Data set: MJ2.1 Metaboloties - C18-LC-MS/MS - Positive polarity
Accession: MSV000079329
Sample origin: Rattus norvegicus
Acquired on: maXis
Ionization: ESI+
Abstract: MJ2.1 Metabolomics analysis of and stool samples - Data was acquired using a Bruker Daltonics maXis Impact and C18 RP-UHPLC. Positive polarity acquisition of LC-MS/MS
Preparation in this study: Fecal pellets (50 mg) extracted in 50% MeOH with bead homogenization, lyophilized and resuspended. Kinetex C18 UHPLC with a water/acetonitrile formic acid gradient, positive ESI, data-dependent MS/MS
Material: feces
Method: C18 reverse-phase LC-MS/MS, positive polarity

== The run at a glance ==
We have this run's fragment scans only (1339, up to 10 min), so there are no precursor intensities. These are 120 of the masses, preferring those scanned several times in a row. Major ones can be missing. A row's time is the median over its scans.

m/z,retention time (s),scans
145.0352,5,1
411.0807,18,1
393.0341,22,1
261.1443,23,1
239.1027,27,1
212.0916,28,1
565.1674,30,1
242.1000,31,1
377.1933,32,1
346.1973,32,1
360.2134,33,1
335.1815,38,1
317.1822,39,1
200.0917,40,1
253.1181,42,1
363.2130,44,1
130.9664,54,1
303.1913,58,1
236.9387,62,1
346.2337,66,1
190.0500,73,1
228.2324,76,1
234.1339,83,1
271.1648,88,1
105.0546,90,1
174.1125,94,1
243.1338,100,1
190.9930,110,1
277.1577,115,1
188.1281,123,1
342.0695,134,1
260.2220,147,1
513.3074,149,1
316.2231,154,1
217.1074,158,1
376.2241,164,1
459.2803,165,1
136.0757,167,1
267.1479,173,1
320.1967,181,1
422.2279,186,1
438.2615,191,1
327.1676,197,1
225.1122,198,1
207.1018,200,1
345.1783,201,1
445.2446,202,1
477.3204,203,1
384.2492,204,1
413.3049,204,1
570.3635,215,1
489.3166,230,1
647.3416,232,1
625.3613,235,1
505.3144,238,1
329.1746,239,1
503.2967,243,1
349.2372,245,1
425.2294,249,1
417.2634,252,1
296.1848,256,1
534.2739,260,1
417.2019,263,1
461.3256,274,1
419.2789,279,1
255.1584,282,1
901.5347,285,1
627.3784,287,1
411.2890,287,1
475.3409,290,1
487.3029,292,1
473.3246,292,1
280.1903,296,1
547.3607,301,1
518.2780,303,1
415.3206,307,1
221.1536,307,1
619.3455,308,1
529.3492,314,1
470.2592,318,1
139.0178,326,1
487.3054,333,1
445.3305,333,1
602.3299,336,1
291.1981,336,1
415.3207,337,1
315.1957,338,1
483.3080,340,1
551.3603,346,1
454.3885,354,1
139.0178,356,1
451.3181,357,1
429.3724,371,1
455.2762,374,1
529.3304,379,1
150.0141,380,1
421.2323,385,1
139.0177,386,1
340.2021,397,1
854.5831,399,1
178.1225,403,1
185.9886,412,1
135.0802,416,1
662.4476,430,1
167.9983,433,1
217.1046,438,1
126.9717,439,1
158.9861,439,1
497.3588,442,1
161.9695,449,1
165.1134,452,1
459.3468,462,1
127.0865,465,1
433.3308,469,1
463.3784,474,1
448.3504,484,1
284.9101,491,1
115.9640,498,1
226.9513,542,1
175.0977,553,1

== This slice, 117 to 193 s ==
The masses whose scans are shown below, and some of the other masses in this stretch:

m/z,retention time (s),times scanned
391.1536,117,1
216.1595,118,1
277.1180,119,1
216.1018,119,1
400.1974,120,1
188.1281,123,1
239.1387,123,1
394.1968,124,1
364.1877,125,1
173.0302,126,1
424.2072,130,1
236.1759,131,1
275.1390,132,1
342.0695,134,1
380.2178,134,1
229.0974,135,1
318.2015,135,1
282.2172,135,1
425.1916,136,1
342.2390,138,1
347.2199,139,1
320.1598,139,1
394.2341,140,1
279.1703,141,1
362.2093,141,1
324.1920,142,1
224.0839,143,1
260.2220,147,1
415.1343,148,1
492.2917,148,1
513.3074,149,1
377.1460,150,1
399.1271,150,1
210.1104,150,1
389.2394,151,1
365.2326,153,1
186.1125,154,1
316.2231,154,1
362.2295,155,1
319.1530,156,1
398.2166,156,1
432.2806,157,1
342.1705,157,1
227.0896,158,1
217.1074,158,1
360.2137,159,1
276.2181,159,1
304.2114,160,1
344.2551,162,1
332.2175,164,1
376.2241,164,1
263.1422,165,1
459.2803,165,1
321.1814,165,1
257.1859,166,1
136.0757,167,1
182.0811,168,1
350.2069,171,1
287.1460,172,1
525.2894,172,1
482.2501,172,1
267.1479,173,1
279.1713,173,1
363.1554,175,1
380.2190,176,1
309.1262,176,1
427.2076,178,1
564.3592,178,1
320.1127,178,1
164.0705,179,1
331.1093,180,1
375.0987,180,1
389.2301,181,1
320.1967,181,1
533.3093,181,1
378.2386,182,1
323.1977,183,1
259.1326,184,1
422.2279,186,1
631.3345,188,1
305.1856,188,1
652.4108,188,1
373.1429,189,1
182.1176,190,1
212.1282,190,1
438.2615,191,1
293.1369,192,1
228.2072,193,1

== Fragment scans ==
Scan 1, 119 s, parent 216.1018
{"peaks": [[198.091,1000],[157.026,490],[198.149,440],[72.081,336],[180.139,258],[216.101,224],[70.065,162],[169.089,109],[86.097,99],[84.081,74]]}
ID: Likely formula C13H13NO2 ([M+H]+, ion C13H14NO2+).

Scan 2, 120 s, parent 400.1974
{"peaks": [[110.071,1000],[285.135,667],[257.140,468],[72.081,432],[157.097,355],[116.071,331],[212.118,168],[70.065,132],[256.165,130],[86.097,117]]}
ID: [M+H]+ of C20H25N5O4; a weak lead is NC(Cc1cnc[nH]1)C(=O)NC(Cc1ccccc1)C(=O)N1CCCC1C(=O)O or something close to it. Likely class: Carboxylic acids and derivatives.
Peaks: 285.135 C15H17N4O2+; 257.140 C14H17N4O+; 256.165 C12H22N3O3+; 212.118 C13H14N3+; 157.097 C7H13N2O2+; 116.071 C5H10NO2+; 110.071 C5H8N3+; 86.097 C5H12N+; 72.081 C4H10N+; 70.065 C4H8N+

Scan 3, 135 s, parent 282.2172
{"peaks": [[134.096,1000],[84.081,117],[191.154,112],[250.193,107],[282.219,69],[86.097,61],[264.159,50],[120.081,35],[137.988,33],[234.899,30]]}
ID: Losses from the precursor: C3H9NO2 to 191.154. Fragments with one fitting formula: 134.096 C9H12N+, 86.097 C5H12N+, 84.081 C5H10N+. Formula candidates: C15H28N3O2+, score 0.42.

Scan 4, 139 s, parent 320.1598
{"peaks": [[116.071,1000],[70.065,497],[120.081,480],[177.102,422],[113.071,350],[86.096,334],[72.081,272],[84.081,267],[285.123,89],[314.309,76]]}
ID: Fragments with one fitting formula: 120.081 C8H10N+, 116.071 C5H10NO2+, 113.071 C5H9N2O+, 86.096 C5H12N+, 84.081 C5H10N+, 72.081 C4H10N+, 70.065 C4H8N+. Formula candidates: C16H22N3O4+, score 0.30; C12H28NNaO5P+, score 0.09.

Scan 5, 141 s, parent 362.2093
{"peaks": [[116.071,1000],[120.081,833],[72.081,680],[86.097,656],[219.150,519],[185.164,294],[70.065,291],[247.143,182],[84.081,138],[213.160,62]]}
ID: Likely formula C19H27N3O4 ([M+H]+, ion C19H28N3O4+). Likely class: Carboxylic acids and derivatives.
Candidates for C19H27N3O4 [M+H]+, with the chance of each: 0.43 Val-Phe-Pro, CC(C)C(N)C(=O)NC(Cc1ccccc1)C(=O)N1CCCC1C(=O)O; 0.57 none of these
Peaks: 219.150 C13H19N2O+; 213.160 C11H21N2O2+; 185.164 C10H21N2O+; 120.081 C8H10N+; 116.071 C5H10NO2+; 86.097 C5H12N+; 84.081 C5H10N+; 72.081 C4H10N+; 70.065 C4H8N+

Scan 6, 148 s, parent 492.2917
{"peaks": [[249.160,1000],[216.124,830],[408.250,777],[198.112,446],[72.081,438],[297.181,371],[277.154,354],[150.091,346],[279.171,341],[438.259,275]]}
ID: Best ion formula, uncertain: C22H42N3O9+.
Peaks: 438.259 C22H36N3O6+ (3 H2O lost); 408.250 C21H34N3O5+; 297.181 C15H25N2O4+; 249.160 C14H21N2O2+; 216.124 C10H18NO4+; 198.112 C10H16NO3+; 150.091 C9H12NO+; 72.081 C4H10N+

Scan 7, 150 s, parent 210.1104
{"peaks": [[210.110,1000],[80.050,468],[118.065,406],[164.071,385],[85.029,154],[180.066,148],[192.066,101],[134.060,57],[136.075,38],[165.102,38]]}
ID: Likely formula C9H17NO3 ([M+Na]+, ion C9H17NNaO3+). Another ion of the same compound would help confirm this.
Peaks: 210.110 C9H17NNaO3+ (precursor); 136.075 C8H10NO+; 118.065 C8H8N+; 85.029 C4H5O2+; 80.050 C5H6N+

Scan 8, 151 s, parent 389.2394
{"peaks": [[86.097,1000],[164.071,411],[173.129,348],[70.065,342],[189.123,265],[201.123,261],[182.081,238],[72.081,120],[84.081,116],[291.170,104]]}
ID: Likely formula C17H32N4O6 ([M+H]+, ion C17H33N4O6+). Likely class: Polypeptides. This scan alone may not settle the call.
Peaks: 291.170 C16H23N2O3+; 201.123 C9H17N2O3+; 189.123 C8H17N2O3+; 182.081 C9H12NO3+; 173.129 C8H17N2O2+; 164.071 C9H10NO2+; 86.097 C5H12N+; 84.081 C5H10N+; 72.081 C4H10N+; 70.065 C4H8N+

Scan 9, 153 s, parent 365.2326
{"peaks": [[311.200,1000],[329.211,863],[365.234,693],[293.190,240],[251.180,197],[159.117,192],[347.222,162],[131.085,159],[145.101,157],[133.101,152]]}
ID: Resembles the [M+H]+ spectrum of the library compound (CC(CCC(=O)O)C1CCC2C3C(=O)C(O)C4CC(O)CCC4(C)C3CCC12C, m/z 407.2792); the precursor differs by -C3H6. Ion C21H33O5+, neutral C21H32O5. The formula is firmer than the structure.
Peaks: 365.234 C21H33O5+ (precursor); 347.222 C21H31O4+ (H2O lost); 329.211 C21H29O3+ (2 H2O lost); 311.200 C21H27O2+ (3 H2O lost); 293.190 C21H25O+; 251.180 C19H23+; 159.117 C12H15+; 145.101 C11H13+; 133.101 C10H13+; 131.085 C10H11+

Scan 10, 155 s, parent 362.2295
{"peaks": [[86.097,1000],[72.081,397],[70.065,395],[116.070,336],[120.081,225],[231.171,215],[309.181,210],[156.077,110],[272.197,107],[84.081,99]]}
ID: Fragments with one fitting formula: 156.077 C6H10N3O2+, 120.081 C8H10N+, 116.070 C5H10NO2+, 86.097 C5H12N+, 84.081 C5H10N+, 72.081 C4H10N+, 70.065 C4H8N+.

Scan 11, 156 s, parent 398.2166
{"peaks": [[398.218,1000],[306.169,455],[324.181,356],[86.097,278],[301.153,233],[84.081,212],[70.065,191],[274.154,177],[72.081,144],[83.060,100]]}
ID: Fragments with one fitting formula: 86.097 C5H12N+, 84.081 C5H10N+, 83.060 C4H7N2+, 72.081 C4H10N+, 70.065 C4H8N+.

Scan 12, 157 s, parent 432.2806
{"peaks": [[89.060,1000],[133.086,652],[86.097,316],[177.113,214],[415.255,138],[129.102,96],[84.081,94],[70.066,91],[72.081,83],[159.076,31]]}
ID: The ion is C18H42NO10+. Likely class: Organooxygen compounds.
Peaks: 415.255 C18H39O10+ (NH3 lost); 177.113 C8H17O4+; 133.086 C6H13O3+; 89.060 C4H9O2+

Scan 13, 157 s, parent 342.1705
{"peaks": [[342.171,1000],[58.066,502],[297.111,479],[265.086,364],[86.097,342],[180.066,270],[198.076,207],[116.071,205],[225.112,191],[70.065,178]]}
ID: The ion is C20H24NO4+. Likely class: Aporphines.
Peaks: 342.171 C20H24NO4+ (precursor); 297.111 C18H17O4+ (C2H7N lost); 265.086 C17H13O3+; 225.112 C12H17O4+; 198.076 C9H12NO4+; 180.066 C9H10NO3+; 116.071 C5H10NO2+; 86.097 C5H12N+; 70.065 C4H8N+; 58.066 C3H8N+

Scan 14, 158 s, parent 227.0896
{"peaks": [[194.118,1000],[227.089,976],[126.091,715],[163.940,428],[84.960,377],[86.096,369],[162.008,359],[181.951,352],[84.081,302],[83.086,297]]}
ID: Fragments with one fitting formula: 84.081 C5H10N+, 83.086 C6H11+.

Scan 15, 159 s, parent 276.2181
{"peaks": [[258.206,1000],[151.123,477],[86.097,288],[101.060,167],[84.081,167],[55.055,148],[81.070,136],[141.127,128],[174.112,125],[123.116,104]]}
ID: Fragments with one fitting formula: 151.123 C9H15N2+, 101.060 C5H9O2+, 86.097 C5H12N+, 84.081 C5H10N+, 55.055 C4H7+.

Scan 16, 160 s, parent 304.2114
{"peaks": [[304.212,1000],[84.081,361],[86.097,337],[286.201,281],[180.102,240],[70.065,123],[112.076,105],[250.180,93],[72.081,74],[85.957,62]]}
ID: Likely formula C15H29NO5 ([M+H]+, ion C15H30NO5+).
Peaks: 304.212 C15H30NO5+ (precursor); 286.201 C15H28NO4+ (H2O lost); 250.180 C15H24NO2+ (3 H2O lost); 112.076 C6H10NO+; 86.097 C5H12N+; 84.081 C5H10N+; 72.081 C4H10N+; 70.065 C4H8N+

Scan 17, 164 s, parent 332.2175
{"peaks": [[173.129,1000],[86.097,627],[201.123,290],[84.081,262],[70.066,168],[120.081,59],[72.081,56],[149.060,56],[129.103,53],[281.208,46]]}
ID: Likely formula C15H29N3O5 ([M+H]+, ion C15H30N3O5+). Likely class: Carboxylic acids and derivatives.
Candidates for C15H29N3O5 [M+H]+, with the chance of each: 0.16 Ser-Ile-Ile, CCC(C)C(NC(=O)C(NC(=O)C(N)CO)C(C)CC)C(=O)O; 0.10 Ser-Ile-Leu, CCC(C)C(NC(=O)C(N)CO)C(=O)NC(CC(C)C)C(=O)O; 0.04 Ser-Leu-Leu, CC(C)CC(NC(=O)C(CC(C)C)NC(=O)C(N)CO)C(=O)O; 0.04 Ser-Leu-Ile, CCC(C)C(NC(=O)C(CC(C)C)NC(=O)C(N)CO)C(=O)O; 0.66 none of these
Peaks: 201.123 C9H17N2O3+; 173.129 C8H17N2O2+; 149.060 C9H9O2+; 129.103 C6H13N2O+; 120.081 C8H10N+; 86.097 C5H12N+; 84.081 C5H10N+; 72.081 C4H10N+; 70.066 C4H8N+

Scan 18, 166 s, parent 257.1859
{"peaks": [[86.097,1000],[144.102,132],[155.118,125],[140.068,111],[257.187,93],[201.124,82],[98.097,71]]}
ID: Likely formula C13H24N2O3 ([M+H]+, ion C13H25N2O3+).
Peaks: 257.187 C13H25N2O3+ (precursor); 201.124 C9H17N2O3+ (C4H8 lost); 155.118 C8H15N2O+; 144.102 C7H14NO2+; 98.097 C6H12N+; 86.097 C5H12N+

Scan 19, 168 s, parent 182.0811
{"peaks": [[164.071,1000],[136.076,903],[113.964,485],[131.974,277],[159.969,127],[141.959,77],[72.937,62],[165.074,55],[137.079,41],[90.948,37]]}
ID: Likely formula C9H11NO3 ([M+H]+, ion C9H12NO3+).
Peaks: 164.071 C9H10NO2+ (H2O lost); 136.076 C8H10NO+ (CH2O2 lost)

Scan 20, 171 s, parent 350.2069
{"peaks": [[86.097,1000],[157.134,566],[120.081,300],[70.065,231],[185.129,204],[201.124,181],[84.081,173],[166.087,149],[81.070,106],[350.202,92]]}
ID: Likely formula C18H27N3O4 ([M+H]+, ion C18H28N3O4+). Likely class: Polypeptides.
Candidates for C18H27N3O4 [M+H]+, with the chance of each: 0.08 Leu-Ala-Phe, CC(C)CC(N)C(=O)NC(C)C(=O)NC(Cc1ccccc1)C(=O)O; 0.04 Ala-Ile-Phe, CCC(C)C(NC(=O)C(C)N)C(=O)NC(Cc1ccccc1)C(=O)O; 0.88 none of these
Peaks: 201.124 C9H17N2O3+; 185.129 C9H17N2O2+; 166.087 C9H12NO2+; 157.134 C8H17N2O+; 120.081 C8H10N+; 86.097 C5H12N+; 84.081 C5H10N+; 81.070 C6H9+; 70.065 C4H8N+

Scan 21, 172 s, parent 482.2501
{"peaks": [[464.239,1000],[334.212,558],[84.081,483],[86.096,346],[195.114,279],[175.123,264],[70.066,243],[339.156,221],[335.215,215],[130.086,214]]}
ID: Best ion formula, uncertain: C23H36N3O8+.
Peaks: 464.239 C23H34N3O7+ (H2O lost); 339.156 C16H23N2O6+; 334.212 C18H28N3O3+; 195.114 C10H15N2O2+; 175.123 C11H15N2+; 130.086 C6H12NO2+; 86.096 C5H12N+; 84.081 C5H10N+; 70.066 C4H8N+

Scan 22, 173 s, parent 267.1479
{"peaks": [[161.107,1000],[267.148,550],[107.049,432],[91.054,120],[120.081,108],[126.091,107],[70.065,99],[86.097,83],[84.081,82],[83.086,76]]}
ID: Fragments with one fitting formula: 161.107 C10H13N2+, 120.081 C8H10N+, 107.049 C7H7O+, 91.054 C7H7+, 86.097 C5H12N+, 84.081 C5H10N+, 83.086 C6H11+, 70.065 C4H8N+.

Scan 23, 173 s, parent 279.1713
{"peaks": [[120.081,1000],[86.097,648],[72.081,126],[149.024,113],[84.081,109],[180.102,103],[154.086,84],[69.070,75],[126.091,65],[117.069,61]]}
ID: [M+H]+ of C15H22N2O3. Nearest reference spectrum H-Leu-Phe-OH, CC(C)CC(N)C(=O)NC(Cc1ccccc1)C(=O)O; the fit is partial, so an isomer is as likely. Class: Organic acids and derivatives / Carboxylic acids and derivatives.
Peaks: 149.024 C8H5O3+; 120.081 C8H10N+; 86.097 C5H12N+; 84.081 C5H10N+; 72.081 C4H10N+; 69.070 C5H9+

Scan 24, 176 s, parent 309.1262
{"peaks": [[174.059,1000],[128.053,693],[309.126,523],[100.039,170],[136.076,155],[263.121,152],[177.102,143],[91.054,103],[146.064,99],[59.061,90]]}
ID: The ion is C15H21N2O3S+. Likely class: Carboxylic acids and derivatives.
Peaks: 309.126 C15H21N2O3S+ (precursor); 263.121 C14H19N2OS+ (CH2O2 lost); 177.102 C10H13N2O+; 174.059 C7H12NO2S+; 146.064 C6H12NOS+; 136.076 C8H10NO+; 128.053 C6H10NS+; 100.039 C4H6NO2+; 91.054 C7H7+; 59.061 C2H7N2+

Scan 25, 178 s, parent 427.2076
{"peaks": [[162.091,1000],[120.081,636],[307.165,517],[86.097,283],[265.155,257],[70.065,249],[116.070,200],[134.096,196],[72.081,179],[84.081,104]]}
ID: Likely formula C20H30N2O8 ([M+H]+, ion C20H31N2O8+).
Candidates for C20H30N2O8 [M+H]+, with the chance of each: 0.16 CC(C)C(NC(=O)C(Cc1ccccc1)NC1OC(CO)C(O)C(O)C1O)C(=O)O (in silico); 0.84 none of these
Peaks: 307.165 C16H23N2O4+; 265.155 C14H21N2O3+; 162.091 C10H12NO+; 134.096 C9H12N+; 120.081 C8H10N+; 116.070 C5H10NO2+; 86.097 C5H12N+; 84.081 C5H10N+; 72.081 C4H10N+; 70.065 C4H8N+

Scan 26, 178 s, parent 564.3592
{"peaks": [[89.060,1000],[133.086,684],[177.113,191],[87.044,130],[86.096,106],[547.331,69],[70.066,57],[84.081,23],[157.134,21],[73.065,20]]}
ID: The ion is C24H54NO13+. Likely class: Organooxygen compounds.
Peaks: 547.331 C24H51O13+ (NH3 lost); 177.113 C8H17O4+; 133.086 C6H13O3+; 89.060 C4H9O2+; 87.044 C4H7O2+

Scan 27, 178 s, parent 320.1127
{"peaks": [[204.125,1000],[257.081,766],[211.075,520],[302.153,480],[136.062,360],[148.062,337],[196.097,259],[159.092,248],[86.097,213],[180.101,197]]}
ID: Fragments with one fitting formula: 159.092 C10H11N2+, 148.062 C6H6N5+, 136.062 C5H6N5+, 86.097 C5H12N+.

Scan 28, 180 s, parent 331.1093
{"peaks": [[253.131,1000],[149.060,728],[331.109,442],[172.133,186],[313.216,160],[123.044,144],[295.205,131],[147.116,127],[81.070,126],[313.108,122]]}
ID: Tentatively benzylpenilloic acid, CC1(C)SC(CNC(=O)Cc2ccccc2)NC1C(=O)O (C15H20N2O3S, [M+Na]+). Another ion of the same compound would help confirm this.
Peaks: 331.109 C15H20N2NaO3S+ (precursor); 253.131 C14H18N2NaO+ (CH2O2S lost); 172.133 C9H18NO2+; 149.060 C9H9O2+; 147.116 C11H15+; 123.044 C7H7O2+; 81.070 C6H9+

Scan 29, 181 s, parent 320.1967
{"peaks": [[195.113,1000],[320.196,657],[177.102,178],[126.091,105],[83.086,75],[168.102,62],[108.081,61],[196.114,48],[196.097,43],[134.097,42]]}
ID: Best ion formula, uncertain: C17H26N3O3+. Another ion of the same compound would help confirm this.
Peaks: 320.196 C17H26N3O3+ (precursor); 196.097 C10H14NO3+; 195.113 C10H15N2O2+; 177.102 C10H13N2O+; 168.102 C9H14NO2+; 134.097 C9H12N+; 126.091 C7H12NO+; 108.081 C7H10N+; 83.086 C6H11+

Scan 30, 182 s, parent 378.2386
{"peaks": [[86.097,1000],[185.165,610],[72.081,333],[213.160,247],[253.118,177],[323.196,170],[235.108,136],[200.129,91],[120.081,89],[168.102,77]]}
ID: Likely formula C20H31N3O4 ([M+H]+, ion C20H32N3O4+). Likely class: Polypeptides.
Candidates for C20H31N3O4 [M+H]+, with the chance of each: 0.44 Ile-Val-Phe, CCC(C)C(N)C(=O)NC(C(=O)NC(Cc1ccccc1)C(=O)O)C(C)C; 0.04 Leu-Val-Phe, CC(C)CC(N)C(=O)NC(C(=O)NC(Cc1ccccc1)C(=O)O)C(C)C; 0.03 Val-Ile-Phe, CCC(C)C(NC(=O)C(N)C(C)C)C(=O)NC(Cc1ccccc1)C(=O)O; 0.49 none of these
Peaks: 323.196 C17H27N2O4+ (C3H5N lost); 253.118 C12H17N2O4+; 235.108 C12H15N2O3+; 213.160 C11H21N2O2+; 200.129 C10H18NO3+; 185.165 C10H21N2O+; 168.102 C9H14NO2+; 120.081 C8H10N+; 86.097 C5H12N+; 72.081 C4H10N+

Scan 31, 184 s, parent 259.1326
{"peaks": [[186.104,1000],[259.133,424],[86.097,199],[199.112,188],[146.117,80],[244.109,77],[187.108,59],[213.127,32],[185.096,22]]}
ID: Formula only (level 4): ion C16H19O3+; adduct uncertain.
Peaks: 259.133 C16H19O3+ (precursor); 199.112 C14H15O+ (C2H4O2 lost); 186.104 C13H14O+•

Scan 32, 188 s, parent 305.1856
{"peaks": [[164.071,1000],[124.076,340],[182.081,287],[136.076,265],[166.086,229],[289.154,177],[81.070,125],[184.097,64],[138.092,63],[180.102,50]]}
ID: Best ion formula, uncertain: C17H25N2O3+. Another ion of the same compound would help confirm this.
Peaks: 289.154 C16H21N2O3+ (CH4 lost); 184.097 C9H14NO3+; 182.081 C9H12NO3+; 180.102 C10H14NO2+; 166.086 C9H12NO2+; 164.071 C9H10NO2+; 138.092 C8H12NO+; 136.076 C8H10NO+; 124.076 C7H10NO+; 81.070 C6H9+

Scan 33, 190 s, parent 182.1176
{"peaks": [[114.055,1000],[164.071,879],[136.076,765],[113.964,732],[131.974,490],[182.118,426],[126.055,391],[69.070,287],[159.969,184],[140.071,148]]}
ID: The ion is C10H16NO2+. Possibly formed in the source.
Peaks: 182.118 C10H16NO2+ (precursor); 140.071 C7H10NO2+ (C3H6 lost); 136.076 C8H10NO+ (C2H6O lost); 126.055 C6H8NO2+ (C4H8 lost); 114.055 C5H8NO2+ (C5H8 lost); 69.070 C5H9+

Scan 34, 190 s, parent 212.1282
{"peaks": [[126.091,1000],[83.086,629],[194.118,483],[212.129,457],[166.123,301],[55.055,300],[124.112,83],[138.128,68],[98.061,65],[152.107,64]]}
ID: Likely formula C11H17NO3 ([M+H]+, ion C11H18NO3+).
Peaks: 212.129 C11H18NO3+ (precursor); 194.118 C11H16NO2+ (H2O lost); 166.123 C10H16NO+ (CH2O2 lost); 152.107 C9H14NO+ (C2H4O2 lost); 138.128 C9H16N+ (C2H2O3 lost); 126.091 C7H12NO+ (C4H6O2 lost); 124.112 C8H14N+ (C3H4O3 lost); 98.061 C5H8NO+; 83.086 C6H11+; 55.055 C4H7+

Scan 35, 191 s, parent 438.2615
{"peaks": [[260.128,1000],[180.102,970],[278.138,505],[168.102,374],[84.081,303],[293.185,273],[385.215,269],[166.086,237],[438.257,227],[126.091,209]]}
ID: Best ion formula, uncertain: C22H36N3O6+.
Peaks: 438.257 C22H36N3O6+ (precursor); 278.138 C15H20NO4+; 260.128 C15H18NO3+; 180.102 C10H14NO2+; 168.102 C9H14NO2+; 166.086 C9H12NO2+; 126.091 C7H12NO+; 84.081 C5H10N+

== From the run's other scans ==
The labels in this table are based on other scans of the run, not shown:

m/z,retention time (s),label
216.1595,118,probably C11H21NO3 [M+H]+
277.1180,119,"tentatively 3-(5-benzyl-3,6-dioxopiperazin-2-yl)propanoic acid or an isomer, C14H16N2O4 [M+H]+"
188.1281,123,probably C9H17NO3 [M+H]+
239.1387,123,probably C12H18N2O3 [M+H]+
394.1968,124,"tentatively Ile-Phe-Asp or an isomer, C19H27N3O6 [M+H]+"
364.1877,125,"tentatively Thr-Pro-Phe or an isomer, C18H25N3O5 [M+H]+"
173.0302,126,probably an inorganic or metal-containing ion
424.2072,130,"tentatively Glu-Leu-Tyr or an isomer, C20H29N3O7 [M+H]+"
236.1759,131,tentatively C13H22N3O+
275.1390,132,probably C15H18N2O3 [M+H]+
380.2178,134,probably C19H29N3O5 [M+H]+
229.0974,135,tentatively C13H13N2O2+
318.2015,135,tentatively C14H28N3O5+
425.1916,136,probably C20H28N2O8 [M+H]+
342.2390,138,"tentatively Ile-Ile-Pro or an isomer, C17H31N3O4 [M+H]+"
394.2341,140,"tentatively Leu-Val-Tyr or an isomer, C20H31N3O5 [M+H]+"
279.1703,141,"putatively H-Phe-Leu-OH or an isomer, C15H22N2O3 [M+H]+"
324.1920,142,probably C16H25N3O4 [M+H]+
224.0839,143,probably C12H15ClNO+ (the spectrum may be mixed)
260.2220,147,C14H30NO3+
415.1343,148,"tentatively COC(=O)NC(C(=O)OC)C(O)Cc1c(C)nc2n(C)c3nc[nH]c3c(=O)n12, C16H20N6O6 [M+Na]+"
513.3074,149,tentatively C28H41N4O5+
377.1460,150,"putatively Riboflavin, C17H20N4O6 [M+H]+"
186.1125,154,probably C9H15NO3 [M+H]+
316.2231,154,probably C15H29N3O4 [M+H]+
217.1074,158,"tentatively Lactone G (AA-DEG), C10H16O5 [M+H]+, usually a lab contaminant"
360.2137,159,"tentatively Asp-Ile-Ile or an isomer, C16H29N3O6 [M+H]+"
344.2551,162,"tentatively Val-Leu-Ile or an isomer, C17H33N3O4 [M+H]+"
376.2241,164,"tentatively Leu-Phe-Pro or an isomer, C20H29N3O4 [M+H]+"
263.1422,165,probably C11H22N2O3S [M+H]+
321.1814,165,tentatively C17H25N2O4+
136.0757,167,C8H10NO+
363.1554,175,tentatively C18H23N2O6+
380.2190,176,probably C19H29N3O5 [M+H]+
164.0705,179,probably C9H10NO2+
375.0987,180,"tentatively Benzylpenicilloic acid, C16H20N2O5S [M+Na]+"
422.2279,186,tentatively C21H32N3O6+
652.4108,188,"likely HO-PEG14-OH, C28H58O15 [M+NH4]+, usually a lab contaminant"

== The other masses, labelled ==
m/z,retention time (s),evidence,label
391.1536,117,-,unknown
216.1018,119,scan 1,probably C13H13NO2 [M+H]+
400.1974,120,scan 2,"tentatively NC(Cc1cnc[nH]1)C(=O)NC(Cc1ccccc1)C(=O)N1CCCC1C(=O)O or an isomer, C20H25N5O4 [M+H]+"
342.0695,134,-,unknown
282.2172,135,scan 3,unknown
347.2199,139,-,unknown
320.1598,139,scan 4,unknown
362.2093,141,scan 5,probably C19H27N3O4 [M+H]+
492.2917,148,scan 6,tentatively C22H42N3O9+
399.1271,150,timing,probably [M+Na]+ of the molecule that gives 377.1460 (putatively Riboflavin)
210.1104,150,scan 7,probably C9H17NO3 [M+Na]+
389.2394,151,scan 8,probably C17H32N4O6 [M+H]+
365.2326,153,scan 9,probably C21H32O5 [M+H]+
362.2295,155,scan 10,unknown
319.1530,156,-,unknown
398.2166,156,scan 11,unknown
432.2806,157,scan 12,C18H42NO10+
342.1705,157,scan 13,C20H24NO4+
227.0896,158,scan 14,unknown
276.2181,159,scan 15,unknown
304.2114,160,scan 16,probably C15H29NO5 [M+H]+
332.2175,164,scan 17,probably C15H29N3O5 [M+H]+
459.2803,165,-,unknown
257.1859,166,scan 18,probably C13H24N2O3 [M+H]+
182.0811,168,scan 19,probably C9H11NO3 [M+H]+
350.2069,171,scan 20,probably C18H27N3O4 [M+H]+
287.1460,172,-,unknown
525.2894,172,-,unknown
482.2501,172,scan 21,tentatively C23H36N3O8+
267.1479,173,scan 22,unknown
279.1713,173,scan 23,"tentatively H-Leu-Phe-OH or an isomer, C15H22N2O3 [M+H]+"
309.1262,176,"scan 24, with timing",probably [M+H]+ of the molecule that gives 331.1093 (tentatively benzylpenilloic acid)
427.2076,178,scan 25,probably C20H30N2O8 [M+H]+
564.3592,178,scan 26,C24H54NO13+
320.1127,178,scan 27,unknown
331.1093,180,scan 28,"tentatively benzylpenilloic acid, C15H20N2O3S [M+Na]+"
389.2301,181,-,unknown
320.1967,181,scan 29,tentatively C17H26N3O3+
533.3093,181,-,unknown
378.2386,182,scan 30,probably C20H31N3O4 [M+H]+
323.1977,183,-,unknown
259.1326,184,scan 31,C16H19O3+
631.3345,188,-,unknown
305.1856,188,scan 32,tentatively C17H25N2O3+
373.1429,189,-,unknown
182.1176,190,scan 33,probably C10H16NO2+
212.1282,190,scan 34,probably C11H17NO3 [M+H]+
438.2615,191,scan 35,tentatively C22H36N3O6+
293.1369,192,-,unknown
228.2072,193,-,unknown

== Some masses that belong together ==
- At 150 s, 2 masses probably come from one molecule, putatively Riboflavin (C17H20N4O6): 377.1460 [M+H]+ and 399.1271 [M+Na]+.
- At 180 s, 2 masses probably come from one molecule, tentatively benzylpenilloic acid (C15H20N2O3S): 331.1093 [M+Na]+ and 309.1262 [M+H]+.